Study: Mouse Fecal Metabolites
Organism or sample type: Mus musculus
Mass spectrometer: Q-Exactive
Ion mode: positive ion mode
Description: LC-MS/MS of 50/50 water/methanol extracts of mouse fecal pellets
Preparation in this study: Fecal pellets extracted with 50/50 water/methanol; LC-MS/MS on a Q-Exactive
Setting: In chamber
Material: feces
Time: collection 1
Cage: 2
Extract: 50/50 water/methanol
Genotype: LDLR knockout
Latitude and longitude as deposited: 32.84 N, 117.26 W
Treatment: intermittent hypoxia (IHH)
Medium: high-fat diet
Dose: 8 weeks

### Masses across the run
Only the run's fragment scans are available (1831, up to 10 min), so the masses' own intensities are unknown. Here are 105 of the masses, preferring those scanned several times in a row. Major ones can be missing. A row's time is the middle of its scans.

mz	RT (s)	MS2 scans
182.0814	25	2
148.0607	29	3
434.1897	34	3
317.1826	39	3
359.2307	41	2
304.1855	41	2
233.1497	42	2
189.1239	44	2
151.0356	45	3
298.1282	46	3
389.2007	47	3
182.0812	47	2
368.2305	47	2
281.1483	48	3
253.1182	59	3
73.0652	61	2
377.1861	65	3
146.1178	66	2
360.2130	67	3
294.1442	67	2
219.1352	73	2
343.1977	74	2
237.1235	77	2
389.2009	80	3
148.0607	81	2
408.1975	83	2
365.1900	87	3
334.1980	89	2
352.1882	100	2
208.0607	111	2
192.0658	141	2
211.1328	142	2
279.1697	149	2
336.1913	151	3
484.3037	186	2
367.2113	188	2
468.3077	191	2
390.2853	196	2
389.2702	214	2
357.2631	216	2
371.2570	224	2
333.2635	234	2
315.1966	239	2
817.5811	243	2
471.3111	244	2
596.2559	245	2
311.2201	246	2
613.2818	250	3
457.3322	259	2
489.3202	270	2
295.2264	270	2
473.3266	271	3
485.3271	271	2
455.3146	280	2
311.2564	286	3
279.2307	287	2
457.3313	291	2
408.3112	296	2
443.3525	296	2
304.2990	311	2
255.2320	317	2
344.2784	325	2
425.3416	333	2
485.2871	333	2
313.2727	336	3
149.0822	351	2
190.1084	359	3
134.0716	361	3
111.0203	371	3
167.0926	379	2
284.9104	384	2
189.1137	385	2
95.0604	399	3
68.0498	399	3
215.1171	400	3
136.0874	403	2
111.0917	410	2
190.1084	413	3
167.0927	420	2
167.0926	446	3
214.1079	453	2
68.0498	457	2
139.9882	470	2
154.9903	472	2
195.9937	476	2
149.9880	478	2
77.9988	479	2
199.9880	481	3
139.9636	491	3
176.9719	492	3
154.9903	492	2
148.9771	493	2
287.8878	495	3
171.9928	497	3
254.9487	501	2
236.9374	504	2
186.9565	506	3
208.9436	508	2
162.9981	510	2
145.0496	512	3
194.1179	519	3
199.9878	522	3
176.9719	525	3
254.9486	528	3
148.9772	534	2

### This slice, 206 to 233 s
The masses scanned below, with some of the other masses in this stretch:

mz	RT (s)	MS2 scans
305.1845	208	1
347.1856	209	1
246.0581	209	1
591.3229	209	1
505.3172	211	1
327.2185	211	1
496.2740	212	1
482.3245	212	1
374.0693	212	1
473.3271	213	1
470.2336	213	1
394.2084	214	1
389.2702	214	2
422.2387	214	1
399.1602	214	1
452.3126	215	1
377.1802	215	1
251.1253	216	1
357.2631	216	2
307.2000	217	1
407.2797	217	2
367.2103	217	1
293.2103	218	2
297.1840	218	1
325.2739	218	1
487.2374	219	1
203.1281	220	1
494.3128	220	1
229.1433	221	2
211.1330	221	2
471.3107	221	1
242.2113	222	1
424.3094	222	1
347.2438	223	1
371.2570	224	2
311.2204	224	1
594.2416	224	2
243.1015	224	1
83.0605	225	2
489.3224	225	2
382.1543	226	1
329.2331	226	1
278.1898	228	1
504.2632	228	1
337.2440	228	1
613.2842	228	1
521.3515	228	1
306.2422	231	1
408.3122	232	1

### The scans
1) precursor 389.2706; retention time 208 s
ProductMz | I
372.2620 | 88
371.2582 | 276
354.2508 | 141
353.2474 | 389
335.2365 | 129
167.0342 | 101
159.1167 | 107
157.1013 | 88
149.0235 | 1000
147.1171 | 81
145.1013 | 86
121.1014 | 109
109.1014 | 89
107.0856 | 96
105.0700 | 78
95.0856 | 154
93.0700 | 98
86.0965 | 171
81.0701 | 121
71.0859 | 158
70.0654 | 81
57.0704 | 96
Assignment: Fragments with one fitting formula: 159.1167 C12H15+, 157.1013 C12H13+, 147.1171 C11H15+, 145.1013 C11H13+, 109.1014 C8H13+, 107.0856 C8H11+, 105.0700 C8H9+, 95.0856 C7H11+, 93.0700 C7H9+, 86.0965 C5H12N+, 81.0701 C6H9+, 71.0859 C5H11+, 70.0654 C4H8N+, 57.0704 C4H9+.

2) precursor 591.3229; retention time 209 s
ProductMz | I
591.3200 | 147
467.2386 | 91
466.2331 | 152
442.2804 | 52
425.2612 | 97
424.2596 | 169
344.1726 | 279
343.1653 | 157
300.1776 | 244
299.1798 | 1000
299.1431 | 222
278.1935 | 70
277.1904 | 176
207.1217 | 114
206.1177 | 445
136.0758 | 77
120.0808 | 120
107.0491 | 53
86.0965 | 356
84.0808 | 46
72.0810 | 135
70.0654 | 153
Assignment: Fragments with one fitting formula: 120.0808 C8H10N+, 86.0965 C5H12N+, 72.0810 C4H10N+, 70.0654 C4H8N+.

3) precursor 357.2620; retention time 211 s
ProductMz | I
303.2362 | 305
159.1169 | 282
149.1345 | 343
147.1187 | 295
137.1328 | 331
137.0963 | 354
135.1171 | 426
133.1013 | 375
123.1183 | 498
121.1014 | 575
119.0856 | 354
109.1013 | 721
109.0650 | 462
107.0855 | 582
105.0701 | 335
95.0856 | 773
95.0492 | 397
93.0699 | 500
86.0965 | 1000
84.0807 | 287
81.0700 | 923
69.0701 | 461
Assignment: Fragments with one fitting formula: 159.1169 C12H15+, 137.1328 C10H17+, 135.1171 C10H15+, 133.1013 C10H13+, 119.0856 C9H11+, 109.1013 C8H13+, 107.0855 C8H11+, 105.0701 C8H9+, 95.0856 C7H11+, 93.0699 C7H9+, 86.0965 C5H12N+, 84.0807 C5H10N+, 81.0700 C6H9+, 69.0701 C5H9+.

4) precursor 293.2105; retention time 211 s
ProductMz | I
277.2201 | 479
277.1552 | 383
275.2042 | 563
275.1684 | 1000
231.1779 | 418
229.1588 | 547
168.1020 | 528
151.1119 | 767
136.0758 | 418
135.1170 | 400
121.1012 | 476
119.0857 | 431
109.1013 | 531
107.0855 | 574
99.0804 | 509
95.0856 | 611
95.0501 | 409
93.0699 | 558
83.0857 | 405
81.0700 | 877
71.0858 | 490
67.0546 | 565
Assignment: Fragments with one fitting formula: 135.1170 C10H15+, 119.0857 C9H11+, 109.1013 C8H13+, 107.0855 C8H11+, 95.0856 C7H11+, 95.0501 C6H7O+, 93.0699 C7H9+, 83.0857 C6H11+, 81.0700 C6H9+, 71.0858 C5H11+, 67.0546 C5H7+.

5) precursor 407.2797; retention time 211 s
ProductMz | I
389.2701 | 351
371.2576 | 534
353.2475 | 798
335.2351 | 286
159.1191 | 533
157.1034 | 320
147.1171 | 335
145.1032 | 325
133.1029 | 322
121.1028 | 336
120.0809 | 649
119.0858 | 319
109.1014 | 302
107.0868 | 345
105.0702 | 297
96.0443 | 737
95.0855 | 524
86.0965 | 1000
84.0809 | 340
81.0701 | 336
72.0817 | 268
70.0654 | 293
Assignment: Losses from the precursor: H2O to 389.2701, 2 H2O to 371.2576, 3 H2O to 353.2475. Fragments with one fitting formula: 147.1171 C11H15+, 120.0809 C8H10N+, 119.0858 C9H11+, 109.1014 C8H13+, 107.0868 C8H11+, 105.0702 C8H9+, 95.0855 C7H11+, 86.0965 C5H12N+, 84.0809 C5H10N+, 81.0701 C6H9+, 72.0817 C4H10N+, 70.0654 C4H8N+.

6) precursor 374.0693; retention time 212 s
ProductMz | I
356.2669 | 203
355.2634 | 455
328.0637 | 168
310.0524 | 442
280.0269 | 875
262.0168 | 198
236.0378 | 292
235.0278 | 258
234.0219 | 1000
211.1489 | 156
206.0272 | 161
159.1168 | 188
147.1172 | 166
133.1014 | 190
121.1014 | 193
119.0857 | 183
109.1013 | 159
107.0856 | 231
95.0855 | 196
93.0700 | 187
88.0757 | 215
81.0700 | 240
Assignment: Tentative composition C18H16NO6S+.
Peaks:
- 81.0700: C6H9+
- 93.0700: C7H9+
- 107.0856: C8H11+
- 119.0857: C9H11+
- 206.0272: C10H8NO2S+
- 234.0219: C11H8NO3S+
- 236.0378: C11H10NO3S+
- 262.0168: C12H8NO4S+
- 280.0269: C12H10NO5S+ (loss of C6H6O)
- 310.0524: C17H12NO3S+ (loss of CH2O2 + H2O)
- 328.0637: C17H14NO4S+ (loss of CH2O2)

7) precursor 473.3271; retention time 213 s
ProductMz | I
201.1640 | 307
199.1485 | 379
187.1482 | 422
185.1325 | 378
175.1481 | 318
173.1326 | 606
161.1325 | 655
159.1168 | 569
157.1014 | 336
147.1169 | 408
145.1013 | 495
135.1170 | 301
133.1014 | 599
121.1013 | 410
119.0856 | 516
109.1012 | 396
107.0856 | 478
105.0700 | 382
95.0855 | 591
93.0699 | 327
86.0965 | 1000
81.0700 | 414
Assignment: Fragments with one fitting formula: 173.1326 C13H17+, 161.1325 C12H17+, 159.1168 C12H15+, 157.1014 C12H13+, 147.1169 C11H15+, 145.1013 C11H13+, 135.1170 C10H15+, 133.1014 C10H13+, 119.0856 C9H11+, 109.1012 C8H13+, 107.0856 C8H11+, 105.0700 C8H9+, 95.0855 C7H11+, 93.0699 C7H9+, 86.0965 C5H12N+, 81.0700 C6H9+.

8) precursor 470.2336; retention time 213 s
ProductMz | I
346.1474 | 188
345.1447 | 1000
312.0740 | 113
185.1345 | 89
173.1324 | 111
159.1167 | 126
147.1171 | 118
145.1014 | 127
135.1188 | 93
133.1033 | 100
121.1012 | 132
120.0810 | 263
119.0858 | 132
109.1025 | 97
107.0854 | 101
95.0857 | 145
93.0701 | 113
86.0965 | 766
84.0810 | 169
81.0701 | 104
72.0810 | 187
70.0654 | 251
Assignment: Formula candidates: C18H36N3O11+, score 0.14. Fragments with one fitting formula: 173.1324 C13H17+, 159.1167 C12H15+, 147.1171 C11H15+, 145.1014 C11H13+, 120.0810 C8H10N+, 119.0858 C9H11+, 109.1025 C8H13+, 107.0854 C8H11+, 95.0857 C7H11+, 93.0701 C7H9+, 86.0965 C5H12N+, 84.0810 C5H10N+, 81.0701 C6H9+, 72.0810 C4H10N+, 70.0654 C4H8N+.

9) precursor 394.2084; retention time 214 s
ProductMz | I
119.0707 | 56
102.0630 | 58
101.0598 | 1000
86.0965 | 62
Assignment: Formula candidates: C17H32NO9+, score 0.18. Fragments with one fitting formula: 119.0707 C5H11O3+, 86.0965 C5H12N+.

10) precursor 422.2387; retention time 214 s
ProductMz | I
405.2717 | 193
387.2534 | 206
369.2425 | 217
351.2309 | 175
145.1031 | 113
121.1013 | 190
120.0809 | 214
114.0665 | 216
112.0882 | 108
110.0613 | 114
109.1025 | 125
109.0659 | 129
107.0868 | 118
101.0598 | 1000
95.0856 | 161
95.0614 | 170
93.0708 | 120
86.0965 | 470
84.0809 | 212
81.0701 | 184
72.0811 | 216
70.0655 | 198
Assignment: Fragments with one fitting formula: 120.0809 C8H10N+, 110.0613 C6H8NO+, 109.1025 C8H13+, 109.0659 C7H9O+, 107.0868 C8H11+, 95.0856 C7H11+, 95.0614 C5H7N2+, 93.0708 C7H9+, 86.0965 C5H12N+, 84.0809 C5H10N+, 81.0701 C6H9+, 72.0811 C4H10N+, 70.0655 C4H8N+.

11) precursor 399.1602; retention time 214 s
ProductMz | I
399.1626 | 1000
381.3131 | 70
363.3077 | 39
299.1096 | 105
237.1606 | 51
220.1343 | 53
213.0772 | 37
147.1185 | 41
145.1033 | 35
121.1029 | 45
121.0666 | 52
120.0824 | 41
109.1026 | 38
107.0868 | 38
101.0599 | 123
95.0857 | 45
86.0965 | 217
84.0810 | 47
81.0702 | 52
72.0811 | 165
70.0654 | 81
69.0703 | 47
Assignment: Fragments with one fitting formula: 107.0868 C8H11+, 95.0857 C7H11+, 86.0965 C5H12N+, 84.0810 C5H10N+, 81.0702 C6H9+, 72.0811 C4H10N+, 70.0654 C4H8N+, 69.0703 C5H9+.

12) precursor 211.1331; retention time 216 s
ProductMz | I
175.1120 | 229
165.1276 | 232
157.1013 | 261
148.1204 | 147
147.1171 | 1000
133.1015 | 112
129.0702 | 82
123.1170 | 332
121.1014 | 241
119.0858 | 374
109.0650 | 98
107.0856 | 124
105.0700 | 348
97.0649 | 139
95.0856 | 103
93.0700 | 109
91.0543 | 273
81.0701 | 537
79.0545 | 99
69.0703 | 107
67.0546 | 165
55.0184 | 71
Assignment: A weak lead: FA 12:2;O2, C12H20O4, [M+H-H2O]+.
Peaks:
- 55.0184: C3H3O+
- 67.0546: C5H7+
- 69.0703: C5H9+
- 79.0545: C6H7+
- 81.0701: C6H9+
- 91.0543: C7H7+
- 93.0700: C7H9+
- 95.0856: C7H11+
- 97.0649: C6H9O+
- 105.0700: C8H9+
- 107.0856: C8H11+
- 109.0650: C7H9O+
- 119.0858: C9H11+ (loss of C3H8O3)
- 123.1170: C9H15+ (loss of C3H4O3)
- 129.0702: C10H9+
- 133.1015: C10H13+ (loss of C2H6O3)
- 147.1171: C11H15+ (loss of CH2O2 + H2O)
- 157.1013: C12H13+ (loss of 3 H2O)
- 165.1276: C11H17O+ (loss of CH2O2)
- 175.1120: C12H15O+ (loss of 2 H2O)

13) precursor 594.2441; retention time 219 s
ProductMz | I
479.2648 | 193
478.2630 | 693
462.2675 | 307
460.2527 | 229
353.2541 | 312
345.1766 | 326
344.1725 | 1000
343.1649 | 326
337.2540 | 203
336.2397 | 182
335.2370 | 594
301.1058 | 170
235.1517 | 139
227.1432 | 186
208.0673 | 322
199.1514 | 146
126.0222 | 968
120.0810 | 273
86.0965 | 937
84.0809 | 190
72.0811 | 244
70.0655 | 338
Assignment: Likely formula C26H43NO10S2 ([M+H]+, ion C26H44NO10S2+). Class: Steroids and steroid derivatives.
Peaks:
- 70.0655: C4H8N+
- 72.0811: C4H10N+
- 84.0809: C5H10N+
- 86.0965: C5H12N+
- 120.0810: C8H10N+
- 126.0222: C2H8NO3S+
- 199.1514: C12H23S+
- 227.1432: C16H19O+
- 235.1517: C15H23S+
- 335.2370: C24H31O+

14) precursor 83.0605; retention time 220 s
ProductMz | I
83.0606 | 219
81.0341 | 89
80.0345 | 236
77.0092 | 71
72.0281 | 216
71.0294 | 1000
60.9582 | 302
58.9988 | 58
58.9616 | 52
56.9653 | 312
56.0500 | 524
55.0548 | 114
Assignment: The ion is C4H7N2+. A better scan would help confirm this. Some main peaks are unassigned, so the spectrum may be mixed.

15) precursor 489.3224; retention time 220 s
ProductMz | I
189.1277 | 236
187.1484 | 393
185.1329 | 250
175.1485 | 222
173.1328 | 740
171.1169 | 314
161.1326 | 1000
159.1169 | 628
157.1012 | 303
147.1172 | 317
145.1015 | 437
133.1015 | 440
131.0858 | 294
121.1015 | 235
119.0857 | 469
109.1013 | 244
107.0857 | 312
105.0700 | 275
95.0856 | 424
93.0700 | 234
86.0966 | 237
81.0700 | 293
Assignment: Fragments with one fitting formula: 173.1328 C13H17+, 171.1169 C13H15+, 161.1326 C12H17+, 159.1169 C12H15+, 157.1012 C12H13+, 147.1172 C11H15+, 145.1015 C11H13+, 133.1015 C10H13+, 131.0858 C10H11+, 119.0857 C9H11+, 109.1013 C8H13+, 107.0857 C8H11+, 105.0700 C8H9+, 95.0856 C7H11+, 93.0700 C7H9+, 86.0966 C5H12N+, 81.0700 C6H9+.

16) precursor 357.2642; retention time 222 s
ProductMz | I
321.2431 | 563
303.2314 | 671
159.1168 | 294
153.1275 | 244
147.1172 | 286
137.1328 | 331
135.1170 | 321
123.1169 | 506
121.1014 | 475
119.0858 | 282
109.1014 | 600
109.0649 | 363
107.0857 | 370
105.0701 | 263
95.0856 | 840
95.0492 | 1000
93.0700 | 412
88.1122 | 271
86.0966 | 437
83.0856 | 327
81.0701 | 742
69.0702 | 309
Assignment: Losses from the precursor: 2 H2O to 321.2431, 3 H2O to 303.2314. Fragments with one fitting formula: 147.1172 C11H15+, 137.1328 C10H17+, 135.1170 C10H15+, 123.1169 C9H15+, 119.0858 C9H11+, 109.1014 C8H13+, 107.0857 C8H11+, 105.0701 C8H9+, 95.0856 C7H11+, 93.0700 C7H9+, 88.1122 C5H14N+, 86.0966 C5H12N+, 83.0856 C6H11+, 81.0701 C6H9+, 69.0702 C5H9+.

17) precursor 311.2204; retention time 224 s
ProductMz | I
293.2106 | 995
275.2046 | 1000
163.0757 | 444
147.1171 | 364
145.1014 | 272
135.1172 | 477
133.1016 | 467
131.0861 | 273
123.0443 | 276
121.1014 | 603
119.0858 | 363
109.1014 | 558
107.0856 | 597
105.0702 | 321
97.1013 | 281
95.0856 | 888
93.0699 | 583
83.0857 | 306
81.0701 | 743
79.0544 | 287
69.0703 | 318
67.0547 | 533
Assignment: Losses from the precursor: H2O to 293.2106. Fragments with one fitting formula: 147.1171 C11H15+, 135.1172 C10H15+, 133.1016 C10H13+, 119.0858 C9H11+, 109.1014 C8H13+, 107.0856 C8H11+, 105.0702 C8H9+, 97.1013 C7H13+, 95.0856 C7H11+, 93.0699 C7H9+, 83.0857 C6H11+, 81.0701 C6H9+, 79.0544 C6H7+, 69.0703 C5H9+, 67.0547 C5H7+.

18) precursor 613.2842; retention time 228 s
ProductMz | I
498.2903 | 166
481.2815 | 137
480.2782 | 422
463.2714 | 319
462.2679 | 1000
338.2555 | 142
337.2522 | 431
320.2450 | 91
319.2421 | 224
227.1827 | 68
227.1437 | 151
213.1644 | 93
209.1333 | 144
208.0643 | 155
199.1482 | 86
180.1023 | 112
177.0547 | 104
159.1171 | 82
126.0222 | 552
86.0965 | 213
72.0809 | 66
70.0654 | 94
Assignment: [M+NH4]+ of C26H45NO10S2; a weak lead is 3-Sulfocholyltaurine, CC(CCC(=O)NCCS(=O)(=O)O)C1CCC2C3C(O)CC4CC(OS(=O)(=O)O)CCC4(C)C3CC(O)C12C or something close to it. Class: Steroids and steroid derivatives.
Candidates for C26H45NO10S2 [M+NH4]+, with the chance of each:
- 3-Sulfocholyltaurine, CC(CCC(=O)NCCS(=O)(=O)O)C1CCC2C3C(O)CC4CC(OS(=O)(=O)O)CCC4(C)C3CC(O)C12C: 0.28
- CC(CCC(=O)NCCS(=O)(=O)O)C1CCC2C3C(OS(=O)(=O)O)CC4CC(O)CCC4(C)C3CC(O)C12C: 0.14
- CC(CCC(=O)NCCS(=O)(=O)O)C1CCC2C3C(O)CC4CC(O)CCC4(C)C3CC(OS(=O)(=O)O)C12C (in silico): 0.03
- none of these: 0.55
Peaks:
- 70.0654: C4H8N+
- 72.0809: C4H10N+
- 86.0965: C5H12N+
- 126.0222: C2H8NO3S+
- 159.1171: C12H15+
- 177.0547: C10H9O3+
- 180.1023: C10H14NO2+
- 199.1482: C15H19+
- 208.0643: C7H14NO4S+
- 213.1644: C16H21+
- 227.1437: C16H19O+
- 227.1827: C14H27S+
- 498.2903: C23H48NO6S2+

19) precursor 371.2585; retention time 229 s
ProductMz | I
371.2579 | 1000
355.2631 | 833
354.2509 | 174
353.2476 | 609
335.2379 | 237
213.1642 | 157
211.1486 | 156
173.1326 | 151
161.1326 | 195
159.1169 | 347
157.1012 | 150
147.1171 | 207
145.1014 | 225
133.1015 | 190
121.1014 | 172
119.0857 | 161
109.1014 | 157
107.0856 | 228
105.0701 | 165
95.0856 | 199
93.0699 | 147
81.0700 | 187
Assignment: The ion is C24H35O3+. Class: Steroids and steroid derivatives.
Peaks:
- 81.0700: C6H9+
- 93.0699: C7H9+
- 95.0856: C7H11+
- 105.0701: C8H9+
- 107.0856: C8H11+
- 109.1014: C8H13+
- 119.0857: C9H11+
- 133.1015: C10H13+
- 145.1014: C11H13+
- 147.1171: C11H15+
- 157.1012: C12H13+
- 159.1169: C12H15+
- 161.1326: C12H17+
- 173.1326: C13H17+
- 211.1486: C16H19+
- 213.1642: C16H21+
- 335.2379: C24H31O+ (loss of 2 H2O)
- 353.2476: C24H33O2+ (loss of H2O)
- 371.2579: C24H35O3+ (precursor)

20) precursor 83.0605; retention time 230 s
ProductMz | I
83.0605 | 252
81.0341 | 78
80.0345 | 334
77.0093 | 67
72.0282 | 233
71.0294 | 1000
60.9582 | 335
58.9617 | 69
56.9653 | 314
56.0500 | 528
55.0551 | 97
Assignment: The ion is C4H7N2+. A better scan would help confirm this. Some main peaks are unassigned, so the spectrum may be mixed.

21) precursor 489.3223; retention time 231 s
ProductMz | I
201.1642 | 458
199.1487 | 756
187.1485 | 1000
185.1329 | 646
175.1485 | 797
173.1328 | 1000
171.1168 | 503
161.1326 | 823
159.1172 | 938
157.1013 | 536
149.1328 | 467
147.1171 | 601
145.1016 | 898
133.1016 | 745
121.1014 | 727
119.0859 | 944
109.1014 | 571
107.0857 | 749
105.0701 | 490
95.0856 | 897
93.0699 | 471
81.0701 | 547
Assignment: Fragments with one fitting formula: 173.1328 C13H17+, 171.1168 C13H15+, 161.1326 C12H17+, 159.1172 C12H15+, 157.1013 C12H13+, 149.1328 C11H17+, 147.1171 C11H15+, 145.1016 C11H13+, 133.1016 C10H13+, 119.0859 C9H11+, 109.1014 C8H13+, 107.0857 C8H11+, 105.0701 C8H9+, 95.0856 C7H11+, 93.0699 C7H9+, 81.0701 C6H9+.

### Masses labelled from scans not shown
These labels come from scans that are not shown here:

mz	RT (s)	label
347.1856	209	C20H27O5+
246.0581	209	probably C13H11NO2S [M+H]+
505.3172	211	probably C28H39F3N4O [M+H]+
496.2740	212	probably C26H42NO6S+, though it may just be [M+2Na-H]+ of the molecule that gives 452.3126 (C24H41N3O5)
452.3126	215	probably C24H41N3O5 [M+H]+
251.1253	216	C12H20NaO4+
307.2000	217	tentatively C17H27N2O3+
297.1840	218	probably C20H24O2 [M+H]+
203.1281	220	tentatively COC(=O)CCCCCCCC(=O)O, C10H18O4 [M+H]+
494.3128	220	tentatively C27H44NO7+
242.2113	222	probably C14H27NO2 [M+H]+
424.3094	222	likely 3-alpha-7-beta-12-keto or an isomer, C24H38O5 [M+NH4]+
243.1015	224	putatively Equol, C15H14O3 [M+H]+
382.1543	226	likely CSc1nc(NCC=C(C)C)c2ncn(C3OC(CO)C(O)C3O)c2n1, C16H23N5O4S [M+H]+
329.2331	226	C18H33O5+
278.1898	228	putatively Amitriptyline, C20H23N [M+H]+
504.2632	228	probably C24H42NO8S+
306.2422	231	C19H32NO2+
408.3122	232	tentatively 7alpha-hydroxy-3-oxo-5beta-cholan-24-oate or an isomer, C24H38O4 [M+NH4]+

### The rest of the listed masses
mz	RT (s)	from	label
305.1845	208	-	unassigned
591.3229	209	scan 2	unassigned
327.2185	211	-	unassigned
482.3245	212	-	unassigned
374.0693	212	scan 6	tentatively C18H16NO6S+
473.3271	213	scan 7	unassigned
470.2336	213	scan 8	unassigned
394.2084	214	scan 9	unassigned
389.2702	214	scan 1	unassigned
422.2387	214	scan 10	unassigned
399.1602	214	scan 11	unassigned
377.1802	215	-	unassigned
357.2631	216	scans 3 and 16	unassigned
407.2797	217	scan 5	unassigned
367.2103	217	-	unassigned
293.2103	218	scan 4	unassigned
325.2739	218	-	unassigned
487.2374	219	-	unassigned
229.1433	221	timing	probably [M+H]+ of the molecule that gives 211.1330 (tentatively FA 12:2;O2)
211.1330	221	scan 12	tentatively FA 12:2;O2, C12H20O4 [M+H-H2O]+
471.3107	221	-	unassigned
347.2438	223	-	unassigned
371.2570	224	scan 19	C24H35O3+
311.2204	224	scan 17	unassigned
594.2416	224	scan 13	probably C26H43NO10S2 [M+H]+
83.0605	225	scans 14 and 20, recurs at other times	probably C4H7N2+ (the spectrum may be mixed) (perhaps background, or a peak's tail)
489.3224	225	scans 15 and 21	unassigned
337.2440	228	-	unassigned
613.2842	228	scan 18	tentatively 3-Sulfocholyltaurine or an isomer, C26H45NO10S2 [M+NH4]+
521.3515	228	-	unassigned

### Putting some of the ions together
- At 221 s, 2 masses probably come from one molecule, tentatively FA 12:2;O2 (C12H20O4): 211.1330 [M+H-H2O]+ and 229.1433 [M+H]+.